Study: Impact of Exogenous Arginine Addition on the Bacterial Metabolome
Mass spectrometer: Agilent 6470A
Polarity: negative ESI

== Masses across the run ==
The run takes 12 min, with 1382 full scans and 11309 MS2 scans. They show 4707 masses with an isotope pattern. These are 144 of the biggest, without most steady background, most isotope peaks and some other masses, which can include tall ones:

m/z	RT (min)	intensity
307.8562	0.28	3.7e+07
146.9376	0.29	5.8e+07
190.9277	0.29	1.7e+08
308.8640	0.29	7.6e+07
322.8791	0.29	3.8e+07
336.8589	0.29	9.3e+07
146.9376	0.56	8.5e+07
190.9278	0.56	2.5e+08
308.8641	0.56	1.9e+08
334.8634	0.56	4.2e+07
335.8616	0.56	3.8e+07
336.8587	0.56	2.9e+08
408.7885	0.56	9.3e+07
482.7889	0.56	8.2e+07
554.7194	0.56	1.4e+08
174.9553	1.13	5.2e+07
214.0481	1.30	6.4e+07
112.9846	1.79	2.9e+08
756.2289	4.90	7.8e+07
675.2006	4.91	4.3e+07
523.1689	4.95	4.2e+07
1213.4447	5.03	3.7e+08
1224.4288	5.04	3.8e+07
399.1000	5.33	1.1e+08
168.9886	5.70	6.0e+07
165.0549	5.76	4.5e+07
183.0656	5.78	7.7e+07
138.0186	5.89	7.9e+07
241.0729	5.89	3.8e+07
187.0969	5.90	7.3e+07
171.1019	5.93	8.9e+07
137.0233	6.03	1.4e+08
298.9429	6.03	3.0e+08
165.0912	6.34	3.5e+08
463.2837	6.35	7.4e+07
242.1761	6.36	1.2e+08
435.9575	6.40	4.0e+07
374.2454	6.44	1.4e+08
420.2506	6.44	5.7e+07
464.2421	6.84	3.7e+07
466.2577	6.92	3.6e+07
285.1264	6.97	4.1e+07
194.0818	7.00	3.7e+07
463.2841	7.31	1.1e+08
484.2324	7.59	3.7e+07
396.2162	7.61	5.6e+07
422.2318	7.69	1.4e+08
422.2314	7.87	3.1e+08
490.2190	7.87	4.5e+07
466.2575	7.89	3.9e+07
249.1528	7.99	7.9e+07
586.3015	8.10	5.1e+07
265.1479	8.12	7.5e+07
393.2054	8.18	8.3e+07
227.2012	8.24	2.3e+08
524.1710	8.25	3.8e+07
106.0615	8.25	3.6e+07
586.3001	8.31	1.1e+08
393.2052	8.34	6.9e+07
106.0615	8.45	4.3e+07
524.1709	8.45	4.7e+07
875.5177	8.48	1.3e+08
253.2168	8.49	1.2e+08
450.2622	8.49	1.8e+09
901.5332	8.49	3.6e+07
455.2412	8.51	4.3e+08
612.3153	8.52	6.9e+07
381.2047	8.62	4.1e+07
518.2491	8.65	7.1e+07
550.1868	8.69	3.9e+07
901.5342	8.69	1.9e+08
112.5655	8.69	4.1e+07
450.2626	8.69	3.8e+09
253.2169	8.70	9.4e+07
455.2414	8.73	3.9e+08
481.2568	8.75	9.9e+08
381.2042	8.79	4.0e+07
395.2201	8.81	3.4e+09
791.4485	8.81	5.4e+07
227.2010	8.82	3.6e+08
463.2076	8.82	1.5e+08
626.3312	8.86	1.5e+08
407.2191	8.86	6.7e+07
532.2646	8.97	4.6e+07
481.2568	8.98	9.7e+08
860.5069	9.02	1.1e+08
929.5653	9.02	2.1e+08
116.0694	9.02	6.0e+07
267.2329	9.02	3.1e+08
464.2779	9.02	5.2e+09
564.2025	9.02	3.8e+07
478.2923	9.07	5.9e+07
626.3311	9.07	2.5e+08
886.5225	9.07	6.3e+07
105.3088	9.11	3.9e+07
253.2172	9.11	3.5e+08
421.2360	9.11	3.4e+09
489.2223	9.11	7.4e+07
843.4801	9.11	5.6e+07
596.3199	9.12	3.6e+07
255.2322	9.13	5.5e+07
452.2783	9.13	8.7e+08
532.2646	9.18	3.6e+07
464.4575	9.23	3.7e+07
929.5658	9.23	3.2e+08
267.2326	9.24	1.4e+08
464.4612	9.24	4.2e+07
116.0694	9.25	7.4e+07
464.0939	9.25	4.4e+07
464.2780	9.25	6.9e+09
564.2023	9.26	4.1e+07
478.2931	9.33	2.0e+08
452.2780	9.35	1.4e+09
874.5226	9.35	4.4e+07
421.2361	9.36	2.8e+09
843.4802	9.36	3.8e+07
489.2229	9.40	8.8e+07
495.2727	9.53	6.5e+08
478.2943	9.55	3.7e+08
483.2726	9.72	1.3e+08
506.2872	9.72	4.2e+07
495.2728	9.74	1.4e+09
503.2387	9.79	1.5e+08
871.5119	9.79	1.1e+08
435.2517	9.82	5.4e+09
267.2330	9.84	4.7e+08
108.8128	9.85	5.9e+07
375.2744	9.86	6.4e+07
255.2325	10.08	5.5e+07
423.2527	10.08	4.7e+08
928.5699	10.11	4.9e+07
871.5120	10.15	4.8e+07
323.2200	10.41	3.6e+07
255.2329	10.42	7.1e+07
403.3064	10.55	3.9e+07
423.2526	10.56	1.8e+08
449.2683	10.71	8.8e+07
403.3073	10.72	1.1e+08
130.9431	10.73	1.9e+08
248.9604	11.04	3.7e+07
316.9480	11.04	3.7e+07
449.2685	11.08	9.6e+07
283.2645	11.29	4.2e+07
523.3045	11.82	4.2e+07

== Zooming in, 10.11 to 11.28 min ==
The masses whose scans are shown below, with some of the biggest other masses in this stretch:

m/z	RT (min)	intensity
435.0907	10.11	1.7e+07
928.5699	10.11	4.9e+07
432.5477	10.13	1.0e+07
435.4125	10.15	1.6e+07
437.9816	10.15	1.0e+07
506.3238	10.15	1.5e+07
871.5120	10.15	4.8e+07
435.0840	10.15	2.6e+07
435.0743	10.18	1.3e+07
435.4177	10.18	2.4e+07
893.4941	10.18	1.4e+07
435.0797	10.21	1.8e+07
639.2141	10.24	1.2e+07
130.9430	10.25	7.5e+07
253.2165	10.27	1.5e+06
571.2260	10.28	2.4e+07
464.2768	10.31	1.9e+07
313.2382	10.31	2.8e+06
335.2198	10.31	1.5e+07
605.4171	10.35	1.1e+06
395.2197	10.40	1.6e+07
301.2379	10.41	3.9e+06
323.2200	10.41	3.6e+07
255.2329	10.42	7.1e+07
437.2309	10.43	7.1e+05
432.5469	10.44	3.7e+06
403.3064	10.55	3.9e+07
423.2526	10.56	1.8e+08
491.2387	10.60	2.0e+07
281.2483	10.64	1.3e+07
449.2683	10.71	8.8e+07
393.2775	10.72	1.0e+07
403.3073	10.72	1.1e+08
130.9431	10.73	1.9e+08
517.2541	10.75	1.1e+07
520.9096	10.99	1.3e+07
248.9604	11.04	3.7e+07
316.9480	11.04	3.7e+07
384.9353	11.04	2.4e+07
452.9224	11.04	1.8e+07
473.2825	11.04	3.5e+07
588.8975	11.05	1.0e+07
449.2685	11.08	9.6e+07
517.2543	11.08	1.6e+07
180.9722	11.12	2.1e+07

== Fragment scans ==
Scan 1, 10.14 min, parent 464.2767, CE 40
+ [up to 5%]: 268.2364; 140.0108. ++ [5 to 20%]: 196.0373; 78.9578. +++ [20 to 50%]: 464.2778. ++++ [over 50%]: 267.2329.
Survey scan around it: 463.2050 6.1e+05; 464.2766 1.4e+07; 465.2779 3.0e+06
Fragments are those of a lysophosphatidylethanolamine. Mass fits LPE 17:1, C22H44NO7P, as [M-H]-.
Peaks:
  78.9578 O3P-
  140.0108 C2H7NO4P-
  196.0373 C5H11NO5P-
  267.2329 C17H31O2- (loss of C5H12NO5P)
  464.2778 C22H43NO7P- precursor

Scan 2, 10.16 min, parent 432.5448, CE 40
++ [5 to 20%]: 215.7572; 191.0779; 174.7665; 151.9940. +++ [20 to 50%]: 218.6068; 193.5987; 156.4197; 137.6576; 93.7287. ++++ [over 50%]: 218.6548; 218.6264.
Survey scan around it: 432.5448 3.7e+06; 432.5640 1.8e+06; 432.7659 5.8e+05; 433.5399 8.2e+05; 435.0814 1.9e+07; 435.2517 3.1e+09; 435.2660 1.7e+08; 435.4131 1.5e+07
Reads as inorganic or metal-containing ion. A better scan would help confirm this.

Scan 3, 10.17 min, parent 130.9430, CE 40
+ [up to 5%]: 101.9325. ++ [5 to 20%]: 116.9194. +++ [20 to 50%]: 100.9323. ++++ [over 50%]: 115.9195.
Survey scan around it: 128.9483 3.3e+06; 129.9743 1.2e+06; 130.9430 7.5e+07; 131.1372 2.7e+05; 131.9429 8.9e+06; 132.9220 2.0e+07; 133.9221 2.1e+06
Reads as inorganic or metal-containing ion.

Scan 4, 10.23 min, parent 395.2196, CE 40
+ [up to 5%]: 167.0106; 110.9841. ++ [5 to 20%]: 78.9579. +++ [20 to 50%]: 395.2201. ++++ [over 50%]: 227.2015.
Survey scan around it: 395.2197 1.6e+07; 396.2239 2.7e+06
Ion C18H36O7P-, likely [M-H]- of C18H37O7P; structure open. Class: Glycerophospholipids.
Structure candidates for C18H37O7P [M-H]-, most likely first:
  CCCCCCCCCCCCCC(=O)OCC(O)COP(=O)(O)OC (in silico), p=0.14
  (2-methoxy-3-phosphonooxypropyl) tetradecanoate, CCCCCCCCCCCCCC(=O)OCC(COP(=O)(O)O)OC, p=0.05
  CCCCCCCCCCCCCC(=O)OC(CO)COP(=O)(O)OC (in silico), p=0.04
  not listed, p=0.77
Peaks:
  78.9579 O3P-
  110.9841 CH4O4P-
  167.0106 C4H8O5P-
  227.2015 C14H27O2- (loss of C4H9O5P)
  395.2201 C18H36O7P- precursor

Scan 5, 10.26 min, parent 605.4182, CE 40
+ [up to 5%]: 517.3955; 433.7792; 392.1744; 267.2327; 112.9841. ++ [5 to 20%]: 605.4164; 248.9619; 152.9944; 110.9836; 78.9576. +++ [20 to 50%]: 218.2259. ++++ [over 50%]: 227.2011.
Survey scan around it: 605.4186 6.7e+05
Ion C32H62O8P-, likely [M-H]- of C32H63O8P; structure open. Class: Glycerophospholipids.
Peaks:
  78.9576 O3P-
  110.9836 CH4O4P-
  152.9944 C3H6O5P-
  227.2011 C14H27O2-
  267.2327 C17H31O2-
  605.4164 C32H62O8P- precursor

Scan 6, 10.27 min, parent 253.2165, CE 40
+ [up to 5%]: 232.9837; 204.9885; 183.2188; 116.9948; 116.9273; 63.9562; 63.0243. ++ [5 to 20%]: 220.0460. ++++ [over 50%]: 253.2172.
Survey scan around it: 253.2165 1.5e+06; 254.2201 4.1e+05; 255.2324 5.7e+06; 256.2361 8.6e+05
Best ion formula, uncertain: C16H29O2-. Possibly formed in the source.

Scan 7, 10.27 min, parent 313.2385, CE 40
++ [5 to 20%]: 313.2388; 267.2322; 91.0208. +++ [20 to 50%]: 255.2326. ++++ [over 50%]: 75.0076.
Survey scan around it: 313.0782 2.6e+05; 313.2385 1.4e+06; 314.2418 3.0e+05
Composition C18H33O4-; not identified further.
Peaks:
  75.0076 C2H3O3-
  255.2326 C16H31O2- (loss of C2H2O2)
  267.2322 C17H31O2- (loss of CH2O2)
  313.2388 C18H33O4- precursor

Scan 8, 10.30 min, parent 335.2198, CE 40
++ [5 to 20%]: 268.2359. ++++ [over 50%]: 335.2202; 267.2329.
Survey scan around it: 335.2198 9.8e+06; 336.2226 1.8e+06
Ion C18H32NaO4-, likely [M+Na-2H]- of C18H34O4; structure open. Another ion of the same compound would help confirm this.
Peaks:
  267.2329 C17H31O2- (loss of CHNaO2)
  335.2202 C18H32NaO4- precursor

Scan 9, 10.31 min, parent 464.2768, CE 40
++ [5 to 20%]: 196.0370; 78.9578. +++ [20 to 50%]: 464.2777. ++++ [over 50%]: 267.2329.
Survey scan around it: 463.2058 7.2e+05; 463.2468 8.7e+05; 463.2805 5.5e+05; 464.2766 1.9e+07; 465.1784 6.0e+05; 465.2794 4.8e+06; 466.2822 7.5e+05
LPE 17:1, C22H44NO7P, [M-H]-; lysophosphatidylethanolamine by its class-specific fragments.
Peaks:
  78.9578 O3P-
  196.0370 C5H11NO5P-
  267.2329 C17H31O2- (loss of C5H12NO5P)
  464.2777 C22H43NO7P- precursor

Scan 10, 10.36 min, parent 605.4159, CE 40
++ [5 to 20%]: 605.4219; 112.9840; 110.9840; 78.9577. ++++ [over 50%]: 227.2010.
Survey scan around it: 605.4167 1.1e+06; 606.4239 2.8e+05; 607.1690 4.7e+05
Ion C32H62O8P-, likely [M-H]- of C32H63O8P; structure open. Class: Glycerophospholipids.
Peaks:
  78.9577 O3P-
  110.9840 CH4O4P-
  227.2010 C14H27O2-
  605.4219 C32H62O8P- precursor

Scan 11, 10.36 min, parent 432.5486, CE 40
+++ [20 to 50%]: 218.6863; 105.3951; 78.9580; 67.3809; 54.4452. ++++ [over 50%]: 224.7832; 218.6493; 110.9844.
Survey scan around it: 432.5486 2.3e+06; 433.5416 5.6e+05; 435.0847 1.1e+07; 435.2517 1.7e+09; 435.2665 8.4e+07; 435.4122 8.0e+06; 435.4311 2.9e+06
Reads as inorganic or metal-containing ion.

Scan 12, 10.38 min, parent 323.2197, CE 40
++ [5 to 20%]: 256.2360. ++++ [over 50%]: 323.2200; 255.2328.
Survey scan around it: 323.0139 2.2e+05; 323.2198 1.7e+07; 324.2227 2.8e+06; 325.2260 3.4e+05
Composition C17H32NaO4-; not identified further. Class: Fatty Acyls. Another ion of the same compound would help confirm this.
Peaks:
  255.2328 C16H31O2- (loss of CHNaO2)
  323.2200 C17H32NaO4- precursor

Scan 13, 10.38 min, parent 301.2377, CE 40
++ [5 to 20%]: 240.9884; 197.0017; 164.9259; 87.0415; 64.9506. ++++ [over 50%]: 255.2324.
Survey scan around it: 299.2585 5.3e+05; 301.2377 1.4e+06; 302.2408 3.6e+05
Composition C17H33O4-; not identified further. Class: Fatty Acyls.
Peaks:
  255.2324 C16H31O2- (loss of CH2O2)

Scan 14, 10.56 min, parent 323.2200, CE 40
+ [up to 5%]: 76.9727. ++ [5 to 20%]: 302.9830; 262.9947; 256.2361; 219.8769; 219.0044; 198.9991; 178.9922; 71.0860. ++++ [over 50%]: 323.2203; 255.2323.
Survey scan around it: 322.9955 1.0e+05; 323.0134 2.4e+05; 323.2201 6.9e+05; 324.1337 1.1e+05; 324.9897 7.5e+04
Composition C17H32NaO4-; not identified further. Class: Fatty Acyls. Another ion of the same compound would help confirm this.
Peaks:
  71.0860 C5H11-
  255.2323 C16H31O2- (loss of CHNaO2)
  323.2203 C17H32NaO4- precursor

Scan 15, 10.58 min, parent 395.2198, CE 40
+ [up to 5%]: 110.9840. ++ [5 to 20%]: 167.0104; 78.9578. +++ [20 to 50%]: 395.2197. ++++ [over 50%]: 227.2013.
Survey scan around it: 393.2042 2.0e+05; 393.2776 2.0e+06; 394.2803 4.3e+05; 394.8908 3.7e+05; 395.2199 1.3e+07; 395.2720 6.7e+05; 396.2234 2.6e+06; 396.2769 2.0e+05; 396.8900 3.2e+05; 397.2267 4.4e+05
Composition C18H36O7P-; not identified further.
Peaks:
  78.9578 O3P-
  110.9840 CH4O4P-
  167.0104 C4H8O5P-
  227.2013 C14H27O2- (loss of C4H9O5P)
  395.2197 C18H36O7P- precursor

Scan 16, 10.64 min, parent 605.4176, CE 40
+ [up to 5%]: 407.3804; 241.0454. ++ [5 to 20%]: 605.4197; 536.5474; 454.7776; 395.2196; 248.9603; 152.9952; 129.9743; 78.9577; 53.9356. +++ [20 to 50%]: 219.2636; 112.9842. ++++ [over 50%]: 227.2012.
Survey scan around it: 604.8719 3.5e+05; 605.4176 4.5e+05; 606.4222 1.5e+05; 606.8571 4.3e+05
Ion C32H62O8P-, likely [M-H]- of C32H63O8P; structure open. Class: Glycerophospholipids.
Peaks:
  78.9577 O3P-
  152.9952 C3H6O5P-
  227.2012 C14H27O2-
  241.0454 C7H14O7P-
  395.2196 C18H36O7P-
  605.4197 C32H62O8P- precursor

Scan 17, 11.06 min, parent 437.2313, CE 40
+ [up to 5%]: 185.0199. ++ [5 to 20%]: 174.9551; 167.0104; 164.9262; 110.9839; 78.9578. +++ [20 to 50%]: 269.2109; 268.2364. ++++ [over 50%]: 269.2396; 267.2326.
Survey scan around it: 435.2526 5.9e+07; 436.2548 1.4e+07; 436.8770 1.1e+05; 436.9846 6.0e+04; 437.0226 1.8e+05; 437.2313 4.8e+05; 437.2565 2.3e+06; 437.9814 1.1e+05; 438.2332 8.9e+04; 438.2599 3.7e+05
Composition C20H38O8P-; not identified further. Another ion of the same compound would help confirm this.
Peaks:
  78.9578 O3P-
  110.9839 CH4O4P-
  167.0104 C4H8O5P-
  185.0199 C4H10O6P-
  267.2326 C17H31O2- (loss of C3H7O6P)
  269.2109 C16H29O3- (loss of C4H9O5P)

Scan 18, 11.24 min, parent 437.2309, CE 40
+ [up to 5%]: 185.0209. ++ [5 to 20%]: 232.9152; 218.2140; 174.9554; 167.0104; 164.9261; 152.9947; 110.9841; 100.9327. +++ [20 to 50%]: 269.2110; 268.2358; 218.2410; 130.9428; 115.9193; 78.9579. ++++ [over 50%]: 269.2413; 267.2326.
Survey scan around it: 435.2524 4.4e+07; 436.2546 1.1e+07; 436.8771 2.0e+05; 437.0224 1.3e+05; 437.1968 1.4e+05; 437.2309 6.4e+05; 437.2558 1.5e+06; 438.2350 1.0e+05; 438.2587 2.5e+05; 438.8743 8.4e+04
Best ion formula, uncertain: C20H38O8P-. Another ion of the same compound would help confirm this. The spectrum may be mixed.
Peaks:
  78.9579 O3P-
  110.9841 CH4O4P-
  152.9947 C3H6O5P-
  167.0104 C4H8O5P-
  185.0209 C4H10O6P-
  267.2326 C17H31O2- (loss of C3H7O6P)
  269.2110 C16H29O3- (loss of C4H9O5P)

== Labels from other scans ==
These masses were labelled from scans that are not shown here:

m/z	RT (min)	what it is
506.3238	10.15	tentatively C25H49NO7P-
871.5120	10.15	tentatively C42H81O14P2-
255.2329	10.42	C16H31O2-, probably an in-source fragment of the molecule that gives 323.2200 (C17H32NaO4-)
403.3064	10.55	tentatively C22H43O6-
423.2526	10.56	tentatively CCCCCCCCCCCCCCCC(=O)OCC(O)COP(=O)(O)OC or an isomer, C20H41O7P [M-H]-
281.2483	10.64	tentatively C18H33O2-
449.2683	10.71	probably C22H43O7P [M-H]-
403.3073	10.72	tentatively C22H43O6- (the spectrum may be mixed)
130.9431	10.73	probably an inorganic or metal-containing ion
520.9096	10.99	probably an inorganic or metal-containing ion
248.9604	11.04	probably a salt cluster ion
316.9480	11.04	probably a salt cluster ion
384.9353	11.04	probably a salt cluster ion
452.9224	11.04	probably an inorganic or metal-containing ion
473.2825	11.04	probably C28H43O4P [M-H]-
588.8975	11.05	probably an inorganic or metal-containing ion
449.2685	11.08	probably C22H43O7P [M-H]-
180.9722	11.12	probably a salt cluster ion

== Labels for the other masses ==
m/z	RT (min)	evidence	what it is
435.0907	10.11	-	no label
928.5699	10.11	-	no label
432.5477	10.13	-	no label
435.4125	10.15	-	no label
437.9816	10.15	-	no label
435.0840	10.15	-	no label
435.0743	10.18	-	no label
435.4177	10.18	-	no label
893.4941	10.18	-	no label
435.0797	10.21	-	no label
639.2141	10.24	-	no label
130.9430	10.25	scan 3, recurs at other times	probably an inorganic or metal-containing ion (perhaps background, or a peak's tail)
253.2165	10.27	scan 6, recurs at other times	tentatively C16H29O2- (perhaps background, or a peak's tail)
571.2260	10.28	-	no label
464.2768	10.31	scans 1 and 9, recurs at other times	LPE 17:1, C22H44NO7P [M-H]- (perhaps background, or a peak's tail)
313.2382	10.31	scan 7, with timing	probably [M-H]- of the molecule that gives 335.2198 (C18H34O4)
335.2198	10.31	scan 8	probably C18H34O4 [M+Na-2H]-
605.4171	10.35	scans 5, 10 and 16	probably C32H63O8P [M-H]-
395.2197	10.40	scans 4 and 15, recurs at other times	probably C18H37O7P [M-H]- (perhaps background, or a peak's tail)
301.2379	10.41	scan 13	C17H33O4-
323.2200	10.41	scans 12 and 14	probably C17H32NaO4-
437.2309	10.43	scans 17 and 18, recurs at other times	probably C20H38O8P- (perhaps background, or a peak's tail)
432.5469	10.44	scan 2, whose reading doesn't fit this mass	no label
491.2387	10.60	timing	probably [M-H+HCOONa]- of the molecule that gives 423.2526 (tentatively CCCCCCCCCCCCCCCC(=O)OCC(O)COP(=O)(O)OC or an isomer)
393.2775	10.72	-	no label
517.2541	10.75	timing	probably [M-H+HCOONa]- of the molecule that gives 449.2683 (C22H43O7P)
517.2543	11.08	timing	probably [M-H+HCOONa]- of the molecule that gives 449.2685 (C22H43O7P)

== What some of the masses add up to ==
- At 10.31 min, 2 masses probably come from one molecule, C18H34O4: 335.2198 [M+Na-2H]- and 313.2382 [M-H]-.
- At 10.56 min, 2 masses probably come from one molecule, tentatively CCCCCCCCCCCCCCCC(=O)OCC(O)COP(=O)(O)OC or an isomer (C20H41O7P): 423.2526 [M-H]- and 491.2387 [M-H+HCOONa]-.
- At 10.71 min, 2 masses probably come from one molecule, C22H43O7P: 449.2683 [M-H]- and 517.2541 [M-H+HCOONa]-.
- At 11.08 min, 2 masses probably come from one molecule, C22H43O7P: 449.2685 [M-H]- and 517.2543 [M-H+HCOONa]-.